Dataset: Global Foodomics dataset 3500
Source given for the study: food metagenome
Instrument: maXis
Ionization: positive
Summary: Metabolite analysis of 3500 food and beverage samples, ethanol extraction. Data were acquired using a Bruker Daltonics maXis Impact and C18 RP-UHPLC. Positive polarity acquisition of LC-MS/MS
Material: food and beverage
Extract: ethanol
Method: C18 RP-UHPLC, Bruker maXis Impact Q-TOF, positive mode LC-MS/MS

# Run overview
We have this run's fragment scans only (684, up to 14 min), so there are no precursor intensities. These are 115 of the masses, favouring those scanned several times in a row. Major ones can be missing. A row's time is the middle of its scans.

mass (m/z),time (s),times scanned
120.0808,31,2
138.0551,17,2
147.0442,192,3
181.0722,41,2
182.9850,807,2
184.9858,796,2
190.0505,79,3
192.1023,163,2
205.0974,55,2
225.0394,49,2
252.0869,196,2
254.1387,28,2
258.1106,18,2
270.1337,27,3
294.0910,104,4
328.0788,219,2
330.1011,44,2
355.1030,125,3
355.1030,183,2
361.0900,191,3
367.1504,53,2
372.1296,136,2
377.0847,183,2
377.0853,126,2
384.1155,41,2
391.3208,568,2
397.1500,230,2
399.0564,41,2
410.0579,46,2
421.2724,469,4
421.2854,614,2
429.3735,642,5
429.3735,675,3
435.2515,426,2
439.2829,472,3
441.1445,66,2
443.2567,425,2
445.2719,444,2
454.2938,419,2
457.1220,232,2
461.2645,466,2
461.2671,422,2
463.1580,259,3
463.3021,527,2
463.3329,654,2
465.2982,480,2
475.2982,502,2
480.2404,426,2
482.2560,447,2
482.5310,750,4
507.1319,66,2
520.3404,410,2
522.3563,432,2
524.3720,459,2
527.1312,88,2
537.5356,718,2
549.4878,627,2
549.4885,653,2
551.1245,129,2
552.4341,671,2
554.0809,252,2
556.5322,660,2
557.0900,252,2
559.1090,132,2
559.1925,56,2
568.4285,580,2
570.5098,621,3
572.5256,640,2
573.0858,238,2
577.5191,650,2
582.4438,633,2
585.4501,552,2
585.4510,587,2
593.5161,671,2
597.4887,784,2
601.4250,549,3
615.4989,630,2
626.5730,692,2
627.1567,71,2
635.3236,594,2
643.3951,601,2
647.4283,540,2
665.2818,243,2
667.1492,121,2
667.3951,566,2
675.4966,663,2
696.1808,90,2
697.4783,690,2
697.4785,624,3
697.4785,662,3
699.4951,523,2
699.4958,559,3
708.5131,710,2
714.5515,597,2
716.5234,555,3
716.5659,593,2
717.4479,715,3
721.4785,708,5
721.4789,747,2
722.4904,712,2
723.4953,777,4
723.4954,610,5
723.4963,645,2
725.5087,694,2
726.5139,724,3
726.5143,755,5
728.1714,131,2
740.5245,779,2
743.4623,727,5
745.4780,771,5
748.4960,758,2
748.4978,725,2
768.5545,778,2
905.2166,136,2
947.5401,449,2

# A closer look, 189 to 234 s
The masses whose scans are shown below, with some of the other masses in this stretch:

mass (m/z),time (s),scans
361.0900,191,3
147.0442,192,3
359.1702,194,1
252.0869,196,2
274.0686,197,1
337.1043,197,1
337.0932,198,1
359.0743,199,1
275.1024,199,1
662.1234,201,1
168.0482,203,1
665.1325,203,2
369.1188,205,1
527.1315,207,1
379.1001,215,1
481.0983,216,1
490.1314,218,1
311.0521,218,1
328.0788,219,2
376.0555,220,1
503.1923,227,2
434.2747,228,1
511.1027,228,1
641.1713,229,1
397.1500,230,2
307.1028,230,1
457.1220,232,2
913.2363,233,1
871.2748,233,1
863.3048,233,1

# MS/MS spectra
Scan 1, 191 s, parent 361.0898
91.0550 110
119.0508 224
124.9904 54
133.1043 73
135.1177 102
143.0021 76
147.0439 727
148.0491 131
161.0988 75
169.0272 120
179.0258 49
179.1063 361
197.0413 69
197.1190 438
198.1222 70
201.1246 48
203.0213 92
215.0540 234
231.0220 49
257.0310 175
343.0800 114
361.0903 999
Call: [M+Na]+ of C16H18O8; best candidate, uncertain: O=C(C=Cc1ccc(O)cc1)OC1CC(O)(C(=O)O)CC(O)C1O. A better scan would help confirm this. Confidence 0.68.
Assigned peaks:
- m/z 361.0903 C16H18NaO8+ precursor
- m/z 343.0800 C16H16NaO7+ (H2O lost)
- m/z 179.1063 C11H15O2+
- m/z 169.0272 C9H6NaO2+
- m/z 147.0439 C9H7O2+
- m/z 135.1177 C10H15+
- m/z 91.0550 C7H7+
Structure candidates for C16H18O8 [M+Na]+, most likely first:
- O=C(C=Cc1ccc(O)cc1)OC1CC(O)(C(=O)O)CC(O)C1O 0.68
- 4-P-Coumaroylquinic acid, O=C(C=Cc1ccc(O)cc1)OC1C(O)CC(O)(C(=O)O)CC1O 0.04
- other 0.28

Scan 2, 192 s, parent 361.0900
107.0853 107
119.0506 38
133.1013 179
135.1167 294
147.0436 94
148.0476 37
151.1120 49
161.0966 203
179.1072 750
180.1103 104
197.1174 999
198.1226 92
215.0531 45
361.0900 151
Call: Composition C16H18NaO8+; not identified further. Confidence 1.00.
Assigned peaks:
- m/z 361.0900 C16H18NaO8+ precursor
- m/z 215.0531 C7H12NaO6+
- m/z 179.1072 C11H15O2+
- m/z 161.0966 C11H13O+
- m/z 151.1120 C10H15O+
- m/z 147.0436 C9H7O2+
- m/z 135.1167 C10H15+
- m/z 133.1013 C10H13+
- m/z 107.0853 C8H11+

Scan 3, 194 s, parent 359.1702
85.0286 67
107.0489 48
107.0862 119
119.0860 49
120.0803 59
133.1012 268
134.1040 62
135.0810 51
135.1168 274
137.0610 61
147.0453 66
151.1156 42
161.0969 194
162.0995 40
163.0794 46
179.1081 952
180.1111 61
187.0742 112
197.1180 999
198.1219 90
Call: Tentatively CC1(C)CC(OC2OC(CO)C(O)C(O)C2O)CC2(C)OC(=O)C=C12 or a related isomer (C17H26O8, [M+H]+). Confidence 0.58. Class: Organooxygen compounds.
Assigned peaks:
- m/z 197.1180 C11H17O3+
- m/z 161.0969 C11H13O+
- m/z 135.1168 C10H15+
- m/z 135.0810 C9H11O+
- m/z 133.1012 C10H13+
- m/z 119.0860 C9H11+
- m/z 107.0862 C8H11+
- m/z 107.0489 C7H7O+
- m/z 85.0286 C4H5O2+

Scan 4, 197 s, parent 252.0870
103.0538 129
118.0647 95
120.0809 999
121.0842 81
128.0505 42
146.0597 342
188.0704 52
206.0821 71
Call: [M+H]+ of C12H13NO5; best candidate, uncertain: n-carboxyacetyl-d-phenylalanine, O=C(O)CC(=O)NC(Cc1ccccc1)C(=O)O. Confidence 0.52.
Assigned peaks:
- m/z 206.0821 C11H12NO3+ (CH2O2 lost)
- m/z 188.0704 C11H10NO2+ (CH2O2 + H2O lost)
- m/z 146.0597 C9H8NO+
- m/z 128.0505 C9H6N+
- m/z 120.0809 C8H10N+
- m/z 118.0647 C8H8N+
- m/z 103.0538 C8H7+
Structure candidates for C12H13NO5 [M+H]+, most likely first:
- n-carboxyacetyl-d-phenylalanine, O=C(O)CC(=O)NC(Cc1ccccc1)C(=O)O 0.52
- other 0.48

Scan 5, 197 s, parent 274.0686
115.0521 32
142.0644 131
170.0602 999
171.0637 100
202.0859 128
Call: Appears at about the same time as scan 4, and together they fit one molecule, C12H13NO5, as [M+H]+ there and [M+Na]+ here. That would make the ion C12H13NNaO5+.
Assigned peaks:
- m/z 170.0602 C11H8NO+
- m/z 142.0644 C10H8N+

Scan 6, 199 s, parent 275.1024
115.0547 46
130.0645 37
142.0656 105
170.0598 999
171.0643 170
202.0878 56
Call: Likely formula C14H14N2O4 ([M+H]+, ion C14H15N2O4+). Confidence 0.97. Class: Harmala alkaloids.
Assigned peaks:
- m/z 170.0598 C11H8NO+
- m/z 142.0656 C10H8N+
- m/z 115.0547 C9H7+
Structure candidates for C14H14N2O4 [M+H]+, most likely first:
- COC(=O)C1NC(C(=O)O)Cc2c1[nH]c1ccccc21 (in silico) 0.19
- other 0.81

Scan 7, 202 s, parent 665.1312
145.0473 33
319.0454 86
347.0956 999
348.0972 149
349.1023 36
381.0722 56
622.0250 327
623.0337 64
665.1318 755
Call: Likely formula C27H30O18 ([M+Na]+, ion C27H30NaO18+). Confidence 0.91. Class: Flavonoids.
Assigned peaks:
- m/z 665.1318 C27H30NaO18+ precursor
- m/z 347.0956 C12H20NaO10+
- m/z 319.0454 C15H11O8+
Structure candidates for C27H30O18 [M+Na]+, most likely first:
- O=c1c(OC2OC(COC3OC(CO)C(O)C(O)C3O)C(O)C(O)C2O)c(-c2cc(O)c(O)c(O)c2)oc2cc(O)cc(O)c12 0.11
- myricetin 3-O-glucosyl-(1->2)-glucoside, O=c1c(OC2OC(CO)C(O)C(O)C2OC2OC(CO)C(O)C(O)C2O)c(-c2cc(O)c(O)c(O)c2)oc2cc(O)cc(O)c12 0.09
- O=c1c(O)c(-c2cc(O)c(O)c(O)c2)oc2cc(OC3OC(COC4OC(CO)C(O)C(O)C4O)C(O)C(O)C3O)cc(O)c12 0.04
- other 0.76

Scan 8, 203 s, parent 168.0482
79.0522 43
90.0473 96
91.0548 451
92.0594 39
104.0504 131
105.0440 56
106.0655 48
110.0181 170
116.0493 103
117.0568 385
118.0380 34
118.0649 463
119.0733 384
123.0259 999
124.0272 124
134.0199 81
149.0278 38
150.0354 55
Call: Likely formula C8H9NOS ([M+H]+, ion C8H10NOS+). Confidence 0.83.
Assigned peaks:
- m/z 123.0259 C7H7S+ (CH3NO lost)
- m/z 119.0733 C8H9N+•
- m/z 118.0649 C8H8N+ (H2OS lost)
- m/z 117.0568 C8H7N+•
- m/z 116.0493 C8H6N+
- m/z 110.0181 C6H6S+•
- m/z 106.0655 C7H8N+ (CH2OS lost)
- m/z 104.0504 C7H6N+ (CH4OS lost)
- m/z 91.0548 C7H7+ (CH3NOS lost)

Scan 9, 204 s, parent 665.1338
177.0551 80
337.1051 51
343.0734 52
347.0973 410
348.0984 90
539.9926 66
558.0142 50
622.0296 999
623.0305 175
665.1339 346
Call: Tentative composition C27H30NaO18+. A better scan would help confirm this. Some main peaks are unassigned, so the spectrum may be mixed.

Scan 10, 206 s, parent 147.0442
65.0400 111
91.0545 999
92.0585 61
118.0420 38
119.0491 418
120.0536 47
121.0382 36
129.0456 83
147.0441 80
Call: Composition C9H7O2+; not identified further. Confidence 1.00.
Assigned peaks:
- m/z 147.0441 C9H7O2+ precursor
- m/z 119.0491 C8H7O+ (CO lost)
- m/z 91.0545 C7H7+ (C2O2 lost)

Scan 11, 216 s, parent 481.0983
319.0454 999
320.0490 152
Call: Tentatively myricetin 4'-O-glucopyranoside, O=c1c(O)c(-c2cc(O)c(OC3OC(CO)C(O)C(O)C3O)c(O)c2)oc2cc(O)cc(O)c12 or a related isomer (C21H20O13, [M+H]+). Confidence 0.51. Class: Flavonoids.
Assigned peaks:
- m/z 319.0454 C15H11O8+

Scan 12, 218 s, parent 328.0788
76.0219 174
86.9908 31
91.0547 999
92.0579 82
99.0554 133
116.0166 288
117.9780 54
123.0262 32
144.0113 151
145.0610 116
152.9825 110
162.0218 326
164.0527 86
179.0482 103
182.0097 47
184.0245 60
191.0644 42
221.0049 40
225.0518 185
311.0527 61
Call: [M+H]+ of C13H17N3O3S2; probably NC(CSC(=S)NCc1ccccc1)C(=O)NCC(=O)O or a near isomer. Confidence 0.77. Class: Carboxylic acids and derivatives.
Assigned peaks:
- m/z 311.0527 C13H15N2O3S2+ (NH3 lost)
- m/z 225.0518 C10H13N2S2+
- m/z 221.0049 C6H9N2O3S2+
- m/z 191.0644 C10H11N2S+
- m/z 184.0245 C8H10NS2+
- m/z 182.0097 C8H8NS2+
- m/z 179.0482 C5H11N2O3S+
- m/z 164.0527 C9H10NS+
- m/z 162.0218 C5H8NO3S+
- m/z 152.9825 C7H5S2+
- m/z 145.0610 C5H9N2O3+
- m/z 144.0113 C5H6NO2S+
- m/z 117.9780 C3H4NS2+
- m/z 116.0166 C4H6NOS+
- m/z 99.0554 C4H7N2O+
- m/z 91.0547 C7H7+
- m/z 76.0219 C2H6NS+

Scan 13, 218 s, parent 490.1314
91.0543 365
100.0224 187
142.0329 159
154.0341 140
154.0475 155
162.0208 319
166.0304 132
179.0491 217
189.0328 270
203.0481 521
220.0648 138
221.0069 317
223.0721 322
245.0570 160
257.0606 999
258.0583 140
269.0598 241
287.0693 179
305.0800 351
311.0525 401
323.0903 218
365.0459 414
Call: By mass alone: 91.0543 C7H7+. Possible markers: 91.0543 (benzyl or tropylium).

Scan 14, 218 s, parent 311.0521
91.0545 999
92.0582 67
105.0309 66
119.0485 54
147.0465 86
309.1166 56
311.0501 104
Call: Elutes with scan 12, and together they fit one molecule, C13H17N3O3S2, as [M+H]+ there and [M+H-NH3]+ here. From this scan alone: Tentative composition C15H12NaO6+. This ion alone may not settle the call. Confidence 0.65.
Assigned peaks:
- m/z 311.0501 C15H12NaO6+ precursor
- m/z 119.0485 C8H7O+
- m/z 105.0309 C5H6NaO+
- m/z 91.0545 C7H7+

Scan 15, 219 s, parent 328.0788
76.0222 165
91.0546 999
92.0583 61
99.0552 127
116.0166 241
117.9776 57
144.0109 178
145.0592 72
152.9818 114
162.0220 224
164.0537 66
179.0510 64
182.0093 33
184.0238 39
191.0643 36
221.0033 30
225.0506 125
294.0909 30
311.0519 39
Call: [M+H]+ of C13H17N3O3S2; probably NC(CSC(=S)NCc1ccccc1)C(=O)NCC(=O)O or a near isomer. Confidence 0.77. Class: Carboxylic acids and derivatives.
Assigned peaks:
- m/z 164.0537 C9H10NS+
- m/z 162.0220 C5H8NO3S+
- m/z 144.0109 C5H6NO2S+
- m/z 117.9776 C3H4NS2+
- m/z 116.0166 C4H6NOS+
- m/z 99.0552 C4H7N2O+
- m/z 91.0546 C7H7+
- m/z 76.0222 C2H6NS+

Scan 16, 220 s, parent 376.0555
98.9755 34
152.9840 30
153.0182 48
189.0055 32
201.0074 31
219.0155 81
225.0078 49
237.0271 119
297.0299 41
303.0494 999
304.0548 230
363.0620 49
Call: Unknown.

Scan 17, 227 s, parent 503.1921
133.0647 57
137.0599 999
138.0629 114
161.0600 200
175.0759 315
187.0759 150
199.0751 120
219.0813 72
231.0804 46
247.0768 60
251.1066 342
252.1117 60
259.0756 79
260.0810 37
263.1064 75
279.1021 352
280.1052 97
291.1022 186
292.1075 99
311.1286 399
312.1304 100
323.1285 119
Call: C26H32O11, seen as [M+H-H2O]+. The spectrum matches Dehydrodiconiferyl alcohol 4-O-beta-D-glucopyranoside, C1(Oc2ccc(C3Oc4c(OC)cc(C=CCO)cc4C3CO)cc2OC)OC(CO)C(O)C(O)C1O (MSI level 2). Stereochemistry is not determined.
Assigned peaks:
- m/z 323.1285 C20H19O4+
- m/z 311.1286 C19H19O4+
- m/z 291.1022 C19H15O3+
- m/z 279.1021 C18H15O3+
- m/z 263.1064 C18H15O2+
- m/z 259.0756 C18H11O2+
- m/z 251.1066 C17H15O2+
- m/z 231.0804 C17H11O+
- m/z 219.0813 C16H11O+
- m/z 199.0751 C13H11O2+
- m/z 187.0759 C12H11O2+
- m/z 175.0759 C11H11O2+
- m/z 161.0600 C10H9O2+
- m/z 137.0599 C8H9O2+
- m/z 133.0647 C9H9O+

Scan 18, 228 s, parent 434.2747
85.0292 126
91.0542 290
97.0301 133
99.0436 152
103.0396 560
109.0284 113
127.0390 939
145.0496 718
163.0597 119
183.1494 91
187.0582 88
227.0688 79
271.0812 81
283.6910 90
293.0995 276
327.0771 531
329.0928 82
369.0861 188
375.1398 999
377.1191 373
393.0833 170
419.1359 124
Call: Tentative composition C21H40NO8+. Confidence 0.54.
Assigned peaks:
- m/z 163.0597 C6H11O5+
- m/z 145.0496 C6H9O4+
- m/z 127.0390 C6H7O3+
- m/z 109.0284 C6H5O2+
- m/z 103.0396 C4H7O3+
- m/z 99.0436 C5H7O2+
- m/z 91.0542 C7H7+
- m/z 85.0292 C4H5O2+

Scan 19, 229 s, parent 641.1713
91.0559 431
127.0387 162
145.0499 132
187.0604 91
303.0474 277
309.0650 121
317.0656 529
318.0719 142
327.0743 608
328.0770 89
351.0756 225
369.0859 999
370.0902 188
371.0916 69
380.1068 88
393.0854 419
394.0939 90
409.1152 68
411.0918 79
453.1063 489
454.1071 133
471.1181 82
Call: Composition C28H33O17+; not identified further. A better scan would help confirm this.

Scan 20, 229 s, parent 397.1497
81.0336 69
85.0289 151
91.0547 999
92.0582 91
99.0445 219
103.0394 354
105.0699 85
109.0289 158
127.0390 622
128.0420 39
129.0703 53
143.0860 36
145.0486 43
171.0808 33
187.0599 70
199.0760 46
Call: Composition C19H25O9+; not identified further. Confidence 0.99.
Assigned peaks:
- m/z 199.0760 C13H11O2+
- m/z 187.0599 C8H11O5+
- m/z 129.0703 C10H9+
- m/z 127.0390 C6H7O3+
- m/z 109.0289 C6H5O2+
- m/z 105.0699 C8H9+
- m/z 103.0394 C4H7O3+
- m/z 99.0445 C5H7O2+
- m/z 91.0547 C7H7+
- m/z 85.0289 C4H5O2+
- m/z 81.0336 C5H5O+

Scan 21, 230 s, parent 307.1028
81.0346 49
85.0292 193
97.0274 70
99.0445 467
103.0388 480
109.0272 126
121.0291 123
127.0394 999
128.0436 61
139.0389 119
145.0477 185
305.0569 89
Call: Composition C12H19O9+; not identified further. Confidence 1.00.
Assigned peaks:
- m/z 139.0389 C7H7O3+
- m/z 127.0394 C6H7O3+
- m/z 121.0291 C7H5O2+
- m/z 103.0388 C4H7O3+
- m/z 99.0445 C5H7O2+
- m/z 85.0292 C4H5O2+

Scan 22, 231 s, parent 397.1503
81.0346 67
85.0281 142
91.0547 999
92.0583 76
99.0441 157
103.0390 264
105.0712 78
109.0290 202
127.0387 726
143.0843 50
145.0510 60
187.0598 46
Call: Composition C19H25O9+; not identified further. Confidence 0.99.
Assigned peaks:
- m/z 187.0598 C8H11O5+
- m/z 127.0387 C6H7O3+
- m/z 109.0290 C6H5O2+
- m/z 103.0390 C4H7O3+
- m/z 99.0441 C5H7O2+
- m/z 91.0547 C7H7+
- m/z 85.0281 C4H5O2+
- m/z 81.0346 C5H5O+

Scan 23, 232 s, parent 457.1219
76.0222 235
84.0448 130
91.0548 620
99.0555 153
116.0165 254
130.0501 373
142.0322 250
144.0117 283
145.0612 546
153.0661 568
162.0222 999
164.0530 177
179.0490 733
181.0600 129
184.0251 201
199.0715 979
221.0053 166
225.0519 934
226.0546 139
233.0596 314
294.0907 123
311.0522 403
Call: [M+H]+ of C18H24N4O6S2; probably NC(CCC(=O)NC(CSC(=S)NCc1ccccc1)C(=O)NCC(=O)O)C(=O)O or a near isomer. Confidence 0.73. Class: Carboxylic acids and derivatives.
Assigned peaks:
- m/z 311.0522 C13H15N2O3S2+
- m/z 294.0907 C13H16N3O3S+
- m/z 199.0715 C8H11N2O4+
- m/z 164.0530 C9H10NS+
- m/z 162.0222 C5H8NO3S+
- m/z 153.0661 C7H9N2O2+
- m/z 145.0612 C5H9N2O3+
- m/z 144.0117 C5H6NO2S+
- m/z 142.0322 C6H8NOS+
- m/z 130.0501 C5H8NO3+
- m/z 116.0165 C4H6NOS+
- m/z 99.0555 C4H7N2O+
- m/z 91.0548 C7H7+
- m/z 84.0448 C4H6NO+
- m/z 76.0222 C2H6NS+

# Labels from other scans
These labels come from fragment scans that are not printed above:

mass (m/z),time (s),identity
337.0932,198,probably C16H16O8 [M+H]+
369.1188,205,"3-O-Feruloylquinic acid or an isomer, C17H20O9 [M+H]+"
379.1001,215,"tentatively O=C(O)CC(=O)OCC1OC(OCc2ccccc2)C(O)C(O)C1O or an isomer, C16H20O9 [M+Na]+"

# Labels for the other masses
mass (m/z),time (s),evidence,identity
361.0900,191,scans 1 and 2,"tentatively O=C(C=Cc1ccc(O)cc1)OC1CC(O)(C(=O)O)CC(O)C1O, C16H18O8 [M+Na]+"
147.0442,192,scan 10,C9H7O2+
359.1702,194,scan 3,"tentatively CC1(C)CC(OC2OC(CO)C(O)C(O)C2O)CC2(C)OC(=O)C=C12 or an isomer, C17H26O8 [M+H]+"
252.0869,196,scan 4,"tentatively n-carboxyacetyl-d-phenylalanine, C12H13NO5 [M+H]+"
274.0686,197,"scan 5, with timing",probably [M+Na]+ of the molecule that gives 252.0869 (tentatively n-carboxyacetyl-d-phenylalanine)
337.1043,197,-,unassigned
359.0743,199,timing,probably [M+Na]+ of the molecule that gives 337.0932 (C16H16O8)
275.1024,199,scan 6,probably C14H14N2O4 [M+H]+
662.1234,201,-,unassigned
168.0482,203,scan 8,probably C8H9NOS [M+H]+
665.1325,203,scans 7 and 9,probably C27H30O18 [M+Na]+
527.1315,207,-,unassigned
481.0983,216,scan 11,"tentatively myricetin 4'-O-glucopyranoside or an isomer, C21H20O13 [M+H]+"
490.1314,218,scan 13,unassigned
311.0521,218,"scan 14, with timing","tentatively C15H12NaO6+, though it may just be [M+H-NH3]+ of the molecule that gives 328.0788 (likely NC(CSC(=S)NCc1ccccc1)C(=O)NCC(=O)O or an isomer)"
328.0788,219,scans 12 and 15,"likely NC(CSC(=S)NCc1ccccc1)C(=O)NCC(=O)O or an isomer, C13H17N3O3S2 [M+H]+"
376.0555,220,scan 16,unassigned
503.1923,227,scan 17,"putatively Dehydrodiconiferyl alcohol 4-O-beta-D-glucopyranoside or an isomer, C26H32O11 [M+H-H2O]+"
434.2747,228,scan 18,tentatively C21H40NO8+
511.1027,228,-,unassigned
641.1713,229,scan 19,probably C28H33O17+
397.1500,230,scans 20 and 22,C19H25O9+
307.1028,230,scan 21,C12H19O9+
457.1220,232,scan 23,"likely NC(CCC(=O)NC(CSC(=S)NCc1ccccc1)C(=O)NCC(=O)O)C(=O)O or an isomer, C18H24N4O6S2 [M+H]+"
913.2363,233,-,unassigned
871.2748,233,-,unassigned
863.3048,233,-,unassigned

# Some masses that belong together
- At 196 s, 2 masses probably come from one molecule, tentatively n-carboxyacetyl-d-phenylalanine (C12H13NO5): 252.0869 [M+H]+ and 274.0686 [M+Na]+.
- At 198 s, 2 masses probably come from one molecule, C16H16O8: 337.0932 [M+H]+ and 359.0743 [M+Na]+.